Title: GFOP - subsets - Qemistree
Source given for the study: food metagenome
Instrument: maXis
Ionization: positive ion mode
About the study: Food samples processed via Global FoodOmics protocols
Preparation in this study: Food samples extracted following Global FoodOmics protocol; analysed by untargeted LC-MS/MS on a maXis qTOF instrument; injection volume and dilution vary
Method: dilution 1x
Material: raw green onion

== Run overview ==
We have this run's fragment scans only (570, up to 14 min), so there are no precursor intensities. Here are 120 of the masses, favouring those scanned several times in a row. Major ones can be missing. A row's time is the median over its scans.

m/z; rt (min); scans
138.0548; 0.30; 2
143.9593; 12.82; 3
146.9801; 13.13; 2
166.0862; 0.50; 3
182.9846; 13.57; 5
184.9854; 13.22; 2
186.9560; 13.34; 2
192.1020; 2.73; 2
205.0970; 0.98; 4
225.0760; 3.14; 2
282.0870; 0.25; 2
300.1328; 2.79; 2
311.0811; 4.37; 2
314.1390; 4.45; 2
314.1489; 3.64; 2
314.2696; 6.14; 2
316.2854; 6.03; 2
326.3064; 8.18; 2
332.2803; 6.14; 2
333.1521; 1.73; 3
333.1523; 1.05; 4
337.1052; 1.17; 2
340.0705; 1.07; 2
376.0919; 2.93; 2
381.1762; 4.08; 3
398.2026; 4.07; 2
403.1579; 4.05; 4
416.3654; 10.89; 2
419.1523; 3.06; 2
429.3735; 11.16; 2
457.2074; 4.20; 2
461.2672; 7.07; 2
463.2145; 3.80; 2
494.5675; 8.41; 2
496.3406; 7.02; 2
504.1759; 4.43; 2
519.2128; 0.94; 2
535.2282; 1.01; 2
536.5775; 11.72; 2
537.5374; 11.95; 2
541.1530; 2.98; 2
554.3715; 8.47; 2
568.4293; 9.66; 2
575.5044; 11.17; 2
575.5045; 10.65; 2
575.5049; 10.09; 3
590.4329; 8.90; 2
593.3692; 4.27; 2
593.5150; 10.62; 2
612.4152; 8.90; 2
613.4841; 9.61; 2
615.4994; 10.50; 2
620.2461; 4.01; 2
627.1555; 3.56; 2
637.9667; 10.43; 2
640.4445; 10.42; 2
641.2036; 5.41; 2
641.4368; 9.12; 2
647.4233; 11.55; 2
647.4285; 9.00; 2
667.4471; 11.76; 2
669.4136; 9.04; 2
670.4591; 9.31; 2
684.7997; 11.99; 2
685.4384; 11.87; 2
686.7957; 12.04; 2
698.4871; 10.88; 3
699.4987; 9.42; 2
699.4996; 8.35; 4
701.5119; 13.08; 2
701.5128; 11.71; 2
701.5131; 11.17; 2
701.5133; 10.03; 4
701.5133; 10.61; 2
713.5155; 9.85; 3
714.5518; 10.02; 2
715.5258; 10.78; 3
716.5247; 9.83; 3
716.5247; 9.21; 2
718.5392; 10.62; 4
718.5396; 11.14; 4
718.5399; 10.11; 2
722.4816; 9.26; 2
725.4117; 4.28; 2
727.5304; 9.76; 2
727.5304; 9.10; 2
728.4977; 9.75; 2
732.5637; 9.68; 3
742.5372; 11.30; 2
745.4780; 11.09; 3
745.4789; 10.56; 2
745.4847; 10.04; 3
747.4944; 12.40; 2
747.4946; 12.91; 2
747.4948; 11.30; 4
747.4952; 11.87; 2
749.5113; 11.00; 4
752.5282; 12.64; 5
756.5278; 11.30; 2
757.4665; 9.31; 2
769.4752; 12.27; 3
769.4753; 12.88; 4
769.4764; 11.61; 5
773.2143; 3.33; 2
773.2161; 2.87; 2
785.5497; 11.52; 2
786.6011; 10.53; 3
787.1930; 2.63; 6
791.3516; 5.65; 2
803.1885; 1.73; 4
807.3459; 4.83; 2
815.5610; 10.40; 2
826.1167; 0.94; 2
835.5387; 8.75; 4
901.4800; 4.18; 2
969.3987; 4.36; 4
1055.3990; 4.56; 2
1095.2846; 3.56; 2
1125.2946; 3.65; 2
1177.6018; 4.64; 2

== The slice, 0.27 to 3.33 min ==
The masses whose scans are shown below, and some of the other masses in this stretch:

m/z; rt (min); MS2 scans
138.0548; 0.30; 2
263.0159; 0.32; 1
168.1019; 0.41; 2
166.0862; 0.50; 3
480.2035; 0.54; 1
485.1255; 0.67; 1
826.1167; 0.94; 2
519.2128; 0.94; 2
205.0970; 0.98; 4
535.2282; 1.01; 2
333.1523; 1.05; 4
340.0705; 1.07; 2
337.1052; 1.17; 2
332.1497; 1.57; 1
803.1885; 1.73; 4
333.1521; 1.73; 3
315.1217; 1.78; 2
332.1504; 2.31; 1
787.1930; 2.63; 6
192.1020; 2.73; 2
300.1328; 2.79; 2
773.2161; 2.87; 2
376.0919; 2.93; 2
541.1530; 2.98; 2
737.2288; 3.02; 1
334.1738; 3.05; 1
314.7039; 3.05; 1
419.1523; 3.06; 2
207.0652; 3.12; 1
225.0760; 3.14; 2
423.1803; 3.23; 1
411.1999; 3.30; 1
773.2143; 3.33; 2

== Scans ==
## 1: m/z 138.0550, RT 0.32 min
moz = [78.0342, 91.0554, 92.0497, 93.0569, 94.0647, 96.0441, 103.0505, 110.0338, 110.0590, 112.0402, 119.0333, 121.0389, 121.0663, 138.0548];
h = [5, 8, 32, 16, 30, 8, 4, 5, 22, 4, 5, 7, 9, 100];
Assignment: Ion formula C7H8NO2+; adduct and structure open. Estimated probability 1.00. Class: Pyridines and derivatives.
Peaks: 138.0548 = C7H8NO2+ (precursor); 112.0402 = C5H6NO2+ (loss of C2H2); 110.0590 = C6H8NO+ (loss of CO); 96.0441 = C5H6NO+ (loss of C2H2O); 94.0647 = C6H8N+ (loss of CO2); 93.0569 = C6H7N+•; 92.0497 = C6H6N+ (loss of CH2O2); 78.0342 = C5H4N+ (loss of C2H4O2)

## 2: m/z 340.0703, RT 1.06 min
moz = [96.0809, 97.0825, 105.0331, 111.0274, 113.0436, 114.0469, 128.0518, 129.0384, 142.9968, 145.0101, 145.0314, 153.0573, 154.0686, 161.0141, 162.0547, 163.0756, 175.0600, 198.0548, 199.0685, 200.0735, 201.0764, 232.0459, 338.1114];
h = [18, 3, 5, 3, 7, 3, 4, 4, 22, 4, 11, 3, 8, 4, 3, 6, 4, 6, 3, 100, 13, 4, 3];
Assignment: Small ions: 142.9968 C5H3O5+, 96.0809 C6H10N+. Candidate ion formulas, none certain: C11H18NO9S+ 0.29.

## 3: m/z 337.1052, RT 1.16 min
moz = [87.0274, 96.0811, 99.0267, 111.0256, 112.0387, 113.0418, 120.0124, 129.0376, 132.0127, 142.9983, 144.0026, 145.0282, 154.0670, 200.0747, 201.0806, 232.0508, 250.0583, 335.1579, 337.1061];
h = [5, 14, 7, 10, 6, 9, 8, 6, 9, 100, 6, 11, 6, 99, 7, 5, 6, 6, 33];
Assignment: Ion formula C18H18NaO5+; adduct and structure open. Another ion of the same compound would help confirm this.

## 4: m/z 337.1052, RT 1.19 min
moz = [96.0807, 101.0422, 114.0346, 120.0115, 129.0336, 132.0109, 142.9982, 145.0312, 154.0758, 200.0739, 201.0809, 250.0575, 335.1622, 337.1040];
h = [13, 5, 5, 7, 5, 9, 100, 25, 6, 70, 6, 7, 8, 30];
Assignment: Ion formula C18H18NaO5+; adduct and structure open. Another ion of the same compound would help confirm this.

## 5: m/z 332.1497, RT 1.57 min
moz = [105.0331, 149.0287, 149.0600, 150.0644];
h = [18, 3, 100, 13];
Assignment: [M+NH4]+ of C18H18O5; probably Diethylene glycol dibenzoate, O=C(OCCOCCOC(=O)c1ccccc1)c1ccccc1 or a near isomer. Estimated probability 0.89.
Ranked candidates for C18H18O5 [M+NH4]+: 0.49 Diethylene glycol dibenzoate, O=C(OCCOCCOC(=O)c1ccccc1)c1ccccc1; 0.51 none of these
Peaks: 149.0600 = C9H9O2+; 105.0331 = C7H5O+

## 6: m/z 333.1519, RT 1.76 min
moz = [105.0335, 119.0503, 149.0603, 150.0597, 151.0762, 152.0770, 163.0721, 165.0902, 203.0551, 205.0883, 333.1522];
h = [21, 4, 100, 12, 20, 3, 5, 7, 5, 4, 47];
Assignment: No annotation.

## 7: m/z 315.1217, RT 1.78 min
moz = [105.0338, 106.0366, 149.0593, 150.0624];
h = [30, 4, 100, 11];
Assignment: [M+H]+ of C18H18O5; probably Diethylene glycol dibenzoate, O=C(OCCOCCOC(=O)c1ccccc1)c1ccccc1 or a near isomer. Estimated probability 0.89.
Ranked candidates for C18H18O5 [M+H]+: 0.42 Diethylene glycol dibenzoate, O=C(OCCOCCOC(=O)c1ccccc1)c1ccccc1; 0.58 none of these
Peaks: 149.0593 = C9H9O2+; 105.0338 = C7H5O+

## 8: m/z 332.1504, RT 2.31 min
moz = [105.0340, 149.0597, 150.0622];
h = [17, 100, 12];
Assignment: [M+NH4]+ of C18H18O5; probably Diethylene glycol dibenzoate, O=C(OCCOCCOC(=O)c1ccccc1)c1ccccc1 or a near isomer. Estimated probability 0.89. Class: Benzene and substituted derivatives.
Ranked candidates for C18H18O5 [M+NH4]+: 0.49 Diethylene glycol dibenzoate, O=C(OCCOCCOC(=O)c1ccccc1)c1ccccc1; 0.51 none of these
Peaks: 149.0597 = C9H9O2+; 105.0340 = C7H5O+

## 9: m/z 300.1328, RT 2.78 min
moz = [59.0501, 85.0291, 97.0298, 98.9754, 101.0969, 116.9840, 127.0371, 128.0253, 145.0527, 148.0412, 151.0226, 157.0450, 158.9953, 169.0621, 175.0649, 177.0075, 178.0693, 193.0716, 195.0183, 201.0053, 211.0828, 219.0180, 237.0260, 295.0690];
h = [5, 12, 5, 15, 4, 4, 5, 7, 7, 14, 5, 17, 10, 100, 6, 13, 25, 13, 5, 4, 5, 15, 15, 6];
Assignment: Small ions: 85.0291 C4H5O2+, 59.0501 C3H7O+.

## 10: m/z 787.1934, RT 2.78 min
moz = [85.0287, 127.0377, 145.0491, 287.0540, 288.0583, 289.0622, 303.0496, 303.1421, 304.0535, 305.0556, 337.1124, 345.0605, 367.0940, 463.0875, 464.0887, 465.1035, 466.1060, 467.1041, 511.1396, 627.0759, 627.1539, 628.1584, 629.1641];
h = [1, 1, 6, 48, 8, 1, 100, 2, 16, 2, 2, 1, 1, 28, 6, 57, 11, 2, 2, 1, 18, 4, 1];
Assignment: Ion C33H39O22+, likely [M+H]+ of C33H38O22; structure open. Another ion of the same compound would help confirm this. Estimated probability 0.82.
Peaks: 627.1539 = C27H31O17+; 465.1035 = C21H21O12+; 463.0875 = C21H19O12+; 303.0496 = C15H11O7+; 287.0540 = C15H11O6+; 145.0491 = C6H9O4+

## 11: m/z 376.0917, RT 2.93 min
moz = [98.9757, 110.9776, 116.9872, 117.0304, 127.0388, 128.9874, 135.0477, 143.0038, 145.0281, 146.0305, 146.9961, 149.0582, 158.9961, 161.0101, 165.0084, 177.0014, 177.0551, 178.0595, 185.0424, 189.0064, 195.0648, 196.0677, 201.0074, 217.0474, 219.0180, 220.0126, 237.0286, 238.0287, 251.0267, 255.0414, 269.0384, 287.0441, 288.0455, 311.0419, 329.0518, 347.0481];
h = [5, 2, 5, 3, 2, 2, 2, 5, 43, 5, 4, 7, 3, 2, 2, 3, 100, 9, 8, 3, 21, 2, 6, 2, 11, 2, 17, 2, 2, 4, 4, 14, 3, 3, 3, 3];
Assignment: Unknown.

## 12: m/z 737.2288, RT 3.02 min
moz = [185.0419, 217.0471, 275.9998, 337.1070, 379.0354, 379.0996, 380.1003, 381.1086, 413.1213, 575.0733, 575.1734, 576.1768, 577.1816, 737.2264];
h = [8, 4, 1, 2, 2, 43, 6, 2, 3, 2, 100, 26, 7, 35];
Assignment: Ion C32H42NaO18+, likely [M+Na]+ of C32H42O18; structure open. Estimated probability 0.78.
Peaks: 737.2264 = C32H42NaO18+ (precursor); 575.1734 = C26H32NaO13+; 379.0996 = C16H20NaO9+; 217.0471 = C10H10NaO4+; 185.0419 = C6H10NaO5+

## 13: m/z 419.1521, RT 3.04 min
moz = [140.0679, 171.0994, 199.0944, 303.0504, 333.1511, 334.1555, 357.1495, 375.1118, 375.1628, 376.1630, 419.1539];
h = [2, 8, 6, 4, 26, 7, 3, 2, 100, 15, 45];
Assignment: Ion C16H28NaO11+, likely [M+Na]+ of C16H28O11; structure open. Estimated probability 0.84.
Peaks: 419.1539 = C16H28NaO11+ (precursor); 375.1628 = C15H28NaO9+ (loss of CO2); 333.1511 = C13H26NaO8+ (loss of C3H2O3); 199.0944 = C8H16NaO4+; 171.0994 = C7H16NaO3+

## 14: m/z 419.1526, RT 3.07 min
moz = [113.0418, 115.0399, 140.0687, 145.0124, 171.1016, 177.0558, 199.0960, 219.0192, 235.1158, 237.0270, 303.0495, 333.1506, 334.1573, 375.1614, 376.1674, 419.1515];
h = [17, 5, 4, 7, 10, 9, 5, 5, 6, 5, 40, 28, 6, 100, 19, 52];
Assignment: Ion C16H28NaO11+, likely [M+Na]+ of C16H28O11; structure open. Estimated probability 0.79.
Peaks: 419.1515 = C16H28NaO11+ (precursor); 375.1614 = C15H28NaO9+ (loss of CO2); 333.1506 = C13H26NaO8+ (loss of C3H2O3); 199.0960 = C10H15O4+; 177.0558 = C10H9O3+; 171.1016 = C9H15O3+; 145.0124 = C5H5O5+; 115.0399 = C5H7O3+

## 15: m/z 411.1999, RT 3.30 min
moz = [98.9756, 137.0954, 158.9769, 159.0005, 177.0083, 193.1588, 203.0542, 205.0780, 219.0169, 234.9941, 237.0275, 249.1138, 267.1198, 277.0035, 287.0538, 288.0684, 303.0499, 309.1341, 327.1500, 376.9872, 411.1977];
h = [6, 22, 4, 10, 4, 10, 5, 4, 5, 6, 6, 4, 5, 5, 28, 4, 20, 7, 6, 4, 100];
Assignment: Ion formula probably C19H32NaO8+. A better scan would help confirm this.

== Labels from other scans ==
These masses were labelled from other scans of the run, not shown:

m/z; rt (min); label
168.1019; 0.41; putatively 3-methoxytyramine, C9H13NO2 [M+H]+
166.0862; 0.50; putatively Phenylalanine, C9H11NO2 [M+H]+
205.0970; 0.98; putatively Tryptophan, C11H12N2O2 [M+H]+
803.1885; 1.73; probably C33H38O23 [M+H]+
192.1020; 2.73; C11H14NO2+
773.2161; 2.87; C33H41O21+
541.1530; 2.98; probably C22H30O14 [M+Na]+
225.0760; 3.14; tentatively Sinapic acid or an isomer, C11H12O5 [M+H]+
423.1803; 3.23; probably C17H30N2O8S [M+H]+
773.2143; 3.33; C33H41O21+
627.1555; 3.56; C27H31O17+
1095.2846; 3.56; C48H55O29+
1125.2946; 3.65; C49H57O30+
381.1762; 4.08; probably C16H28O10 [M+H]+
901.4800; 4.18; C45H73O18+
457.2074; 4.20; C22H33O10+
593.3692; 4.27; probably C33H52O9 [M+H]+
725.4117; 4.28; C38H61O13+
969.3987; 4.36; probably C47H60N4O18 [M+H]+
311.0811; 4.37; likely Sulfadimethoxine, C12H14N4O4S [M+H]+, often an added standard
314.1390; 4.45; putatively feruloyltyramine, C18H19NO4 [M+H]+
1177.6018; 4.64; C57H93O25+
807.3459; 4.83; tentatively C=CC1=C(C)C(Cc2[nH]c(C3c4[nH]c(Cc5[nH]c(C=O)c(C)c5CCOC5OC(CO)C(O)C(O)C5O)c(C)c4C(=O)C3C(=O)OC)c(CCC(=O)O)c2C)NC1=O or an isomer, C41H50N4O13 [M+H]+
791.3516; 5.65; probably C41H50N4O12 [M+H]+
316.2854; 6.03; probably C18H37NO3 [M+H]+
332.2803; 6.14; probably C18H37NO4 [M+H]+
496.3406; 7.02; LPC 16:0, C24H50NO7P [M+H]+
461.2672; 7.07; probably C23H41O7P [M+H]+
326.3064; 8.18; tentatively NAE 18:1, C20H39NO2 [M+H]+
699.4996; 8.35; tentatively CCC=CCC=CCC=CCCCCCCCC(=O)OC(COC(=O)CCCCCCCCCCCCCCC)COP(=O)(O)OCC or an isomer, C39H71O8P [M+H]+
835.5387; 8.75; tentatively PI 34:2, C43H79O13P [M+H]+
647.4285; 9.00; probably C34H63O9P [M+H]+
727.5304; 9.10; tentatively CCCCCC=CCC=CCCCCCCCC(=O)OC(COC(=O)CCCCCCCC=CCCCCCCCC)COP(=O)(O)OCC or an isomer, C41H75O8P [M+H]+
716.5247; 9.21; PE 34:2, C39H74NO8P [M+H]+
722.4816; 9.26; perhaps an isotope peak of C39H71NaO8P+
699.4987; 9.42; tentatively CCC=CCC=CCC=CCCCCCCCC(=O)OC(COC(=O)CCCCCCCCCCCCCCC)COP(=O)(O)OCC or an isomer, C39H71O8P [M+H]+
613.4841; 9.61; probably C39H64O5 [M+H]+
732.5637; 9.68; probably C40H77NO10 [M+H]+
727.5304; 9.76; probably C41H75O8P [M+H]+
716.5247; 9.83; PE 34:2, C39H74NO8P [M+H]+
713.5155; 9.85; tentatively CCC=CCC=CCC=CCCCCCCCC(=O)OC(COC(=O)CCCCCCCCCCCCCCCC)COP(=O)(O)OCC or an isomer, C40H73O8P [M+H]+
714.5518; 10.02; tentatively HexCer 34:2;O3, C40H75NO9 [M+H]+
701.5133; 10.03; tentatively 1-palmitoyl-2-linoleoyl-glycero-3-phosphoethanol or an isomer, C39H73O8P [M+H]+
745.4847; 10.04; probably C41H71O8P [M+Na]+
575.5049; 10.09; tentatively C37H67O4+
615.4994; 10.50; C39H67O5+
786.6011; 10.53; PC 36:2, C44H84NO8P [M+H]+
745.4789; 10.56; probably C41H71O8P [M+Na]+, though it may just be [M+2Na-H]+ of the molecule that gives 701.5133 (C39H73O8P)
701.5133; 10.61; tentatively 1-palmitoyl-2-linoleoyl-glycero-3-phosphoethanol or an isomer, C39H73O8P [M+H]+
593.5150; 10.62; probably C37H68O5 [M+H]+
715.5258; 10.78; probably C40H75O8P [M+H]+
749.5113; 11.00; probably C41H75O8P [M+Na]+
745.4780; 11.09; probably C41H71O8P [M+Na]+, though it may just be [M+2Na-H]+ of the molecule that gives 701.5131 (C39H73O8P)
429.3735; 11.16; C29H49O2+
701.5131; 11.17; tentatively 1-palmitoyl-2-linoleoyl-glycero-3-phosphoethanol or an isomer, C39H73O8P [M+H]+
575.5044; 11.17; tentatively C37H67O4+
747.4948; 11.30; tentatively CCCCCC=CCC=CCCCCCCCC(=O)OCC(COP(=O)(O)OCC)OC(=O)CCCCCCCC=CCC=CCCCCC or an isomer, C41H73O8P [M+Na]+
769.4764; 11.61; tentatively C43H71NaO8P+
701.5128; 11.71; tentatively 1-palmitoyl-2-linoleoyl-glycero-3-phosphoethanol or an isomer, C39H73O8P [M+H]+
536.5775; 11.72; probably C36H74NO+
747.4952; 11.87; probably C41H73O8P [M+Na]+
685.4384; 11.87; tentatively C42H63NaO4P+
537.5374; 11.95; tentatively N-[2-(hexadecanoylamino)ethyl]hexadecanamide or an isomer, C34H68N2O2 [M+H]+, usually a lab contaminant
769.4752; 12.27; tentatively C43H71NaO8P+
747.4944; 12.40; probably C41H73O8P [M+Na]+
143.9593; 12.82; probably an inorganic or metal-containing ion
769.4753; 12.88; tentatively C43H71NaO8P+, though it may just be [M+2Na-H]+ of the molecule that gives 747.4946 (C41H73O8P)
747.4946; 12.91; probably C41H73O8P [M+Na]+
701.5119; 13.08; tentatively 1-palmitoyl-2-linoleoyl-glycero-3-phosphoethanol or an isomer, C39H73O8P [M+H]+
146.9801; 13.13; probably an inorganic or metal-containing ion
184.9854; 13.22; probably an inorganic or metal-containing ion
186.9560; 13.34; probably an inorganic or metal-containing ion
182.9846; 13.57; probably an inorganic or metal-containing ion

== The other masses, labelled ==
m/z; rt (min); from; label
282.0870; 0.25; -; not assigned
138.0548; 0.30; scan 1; C7H8NO2+
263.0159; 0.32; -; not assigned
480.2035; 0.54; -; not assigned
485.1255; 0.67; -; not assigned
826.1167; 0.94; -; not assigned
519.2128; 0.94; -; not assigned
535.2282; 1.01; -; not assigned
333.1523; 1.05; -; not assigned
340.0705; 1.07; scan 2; not assigned
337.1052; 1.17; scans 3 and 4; probably C18H18NaO5+
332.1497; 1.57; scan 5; likely Diethylene glycol dibenzoate or an isomer, C18H18O5 [M+NH4]+, usually a lab contaminant
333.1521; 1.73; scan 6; not assigned
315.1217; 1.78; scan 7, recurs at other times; likely Diethylene glycol dibenzoate or an isomer, C18H18O5 [M+H]+, usually a lab contaminant (perhaps background, or a peak's tail)
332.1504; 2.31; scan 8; likely Diethylene glycol dibenzoate or an isomer, C18H18O5 [M+NH4]+, usually a lab contaminant
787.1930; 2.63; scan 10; probably C33H38O22 [M+H]+
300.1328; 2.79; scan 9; not assigned
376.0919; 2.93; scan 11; not assigned
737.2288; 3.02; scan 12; probably C32H42O18 [M+Na]+
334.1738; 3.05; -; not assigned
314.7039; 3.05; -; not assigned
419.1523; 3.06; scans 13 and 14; probably C16H28O11 [M+Na]+
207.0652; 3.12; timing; probably [M+H-H2O]+ of the molecule that gives 225.0760 (tentatively Sinapic acid or an isomer)
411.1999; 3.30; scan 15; tentatively C19H32NaO8+
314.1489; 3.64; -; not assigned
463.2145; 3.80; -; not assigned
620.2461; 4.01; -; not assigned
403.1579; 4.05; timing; probably [M+Na]+ of the molecule that gives 381.1762 (C16H28O10)
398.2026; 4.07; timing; probably [M+NH4]+ of the molecule that gives 381.1762 (C16H28O10)
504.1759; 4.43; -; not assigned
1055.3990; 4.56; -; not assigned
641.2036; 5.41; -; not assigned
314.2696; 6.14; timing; probably [M+H-H2O]+ of the molecule that gives 332.2803 (C18H37NO4)
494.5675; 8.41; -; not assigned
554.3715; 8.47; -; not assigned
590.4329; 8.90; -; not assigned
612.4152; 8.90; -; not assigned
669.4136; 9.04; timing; probably [M+Na]+ of the molecule that gives 647.4285 (C34H63O9P)
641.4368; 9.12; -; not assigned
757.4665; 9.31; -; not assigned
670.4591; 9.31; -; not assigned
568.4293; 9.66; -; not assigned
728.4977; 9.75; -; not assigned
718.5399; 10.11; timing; probably [M+NH4]+ of the molecule that gives 701.5133 (C39H73O8P)
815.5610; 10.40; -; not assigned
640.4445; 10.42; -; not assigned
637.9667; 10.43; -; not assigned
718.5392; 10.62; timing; probably [M+NH4]+ of the molecule that gives 701.5133 (C39H73O8P)
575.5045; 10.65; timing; probably [M+H-H2O]+ of the molecule that gives 593.5150 (C37H68O5)
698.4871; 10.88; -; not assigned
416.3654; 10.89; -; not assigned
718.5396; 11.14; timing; probably [M+NH4]+ of the molecule that gives 701.5131 (C39H73O8P)
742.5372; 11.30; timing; probably [M+NH4]+ of the molecule that gives 747.4948 (C41H73O8P)
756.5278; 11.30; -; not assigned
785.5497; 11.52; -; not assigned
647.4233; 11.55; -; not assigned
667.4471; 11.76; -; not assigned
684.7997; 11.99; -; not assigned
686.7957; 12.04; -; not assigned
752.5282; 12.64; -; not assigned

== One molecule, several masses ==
- At 3.14 min, 2 masses probably come from one molecule, tentatively Sinapic acid or an isomer (C11H12O5): 225.0760 [M+H]+ and 207.0652 [M+H-H2O]+.
- At 4.08 min, 3 masses probably come from one molecule, C16H28O10: 381.1762 [M+H]+, 403.1579 [M+Na]+ and 398.2026 [M+NH4]+.
- At 6.14 min, 2 masses probably come from one molecule, C18H37NO4: 332.2803 [M+H]+ and 314.2696 [M+H-H2O]+.
- At 9.00 min, 2 masses probably come from one molecule, C34H63O9P: 647.4285 [M+H]+ and 669.4136 [M+Na]+.
- At 10.03 min, 2 masses probably come from one molecule, tentatively 1-palmitoyl-2-linoleoyl-glycero-3-phosphoethanol or an isomer (C39H73O8P): 701.5133 [M+H]+ and 718.5399 [M+NH4]+.
- At 10.61 min, 2 masses probably come from one molecule, tentatively 1-palmitoyl-2-linoleoyl-glycero-3-phosphoethanol or an isomer (C39H73O8P): 701.5133 [M+H]+ and 718.5392 [M+NH4]+.
- At 10.62 min, 2 masses probably come from one molecule, C37H68O5: 593.5150 [M+H]+ and 575.5045 [M+H-H2O]+.
- At 11.17 min, 2 masses probably come from one molecule, tentatively 1-palmitoyl-2-linoleoyl-glycero-3-phosphoethanol or an isomer (C39H73O8P): 701.5131 [M+H]+ and 718.5396 [M+NH4]+.
- At 11.30 min, 2 masses probably come from one molecule, tentatively CCCCCC=CCC=CCCCCCCCC(=O)OCC(COP(=O)(O)OCC)OC(=O)CCCCCCCC=CCC=CCCCCC or an isomer (C41H73O8P): 747.4948 [M+Na]+ and 742.5372 [M+NH4]+.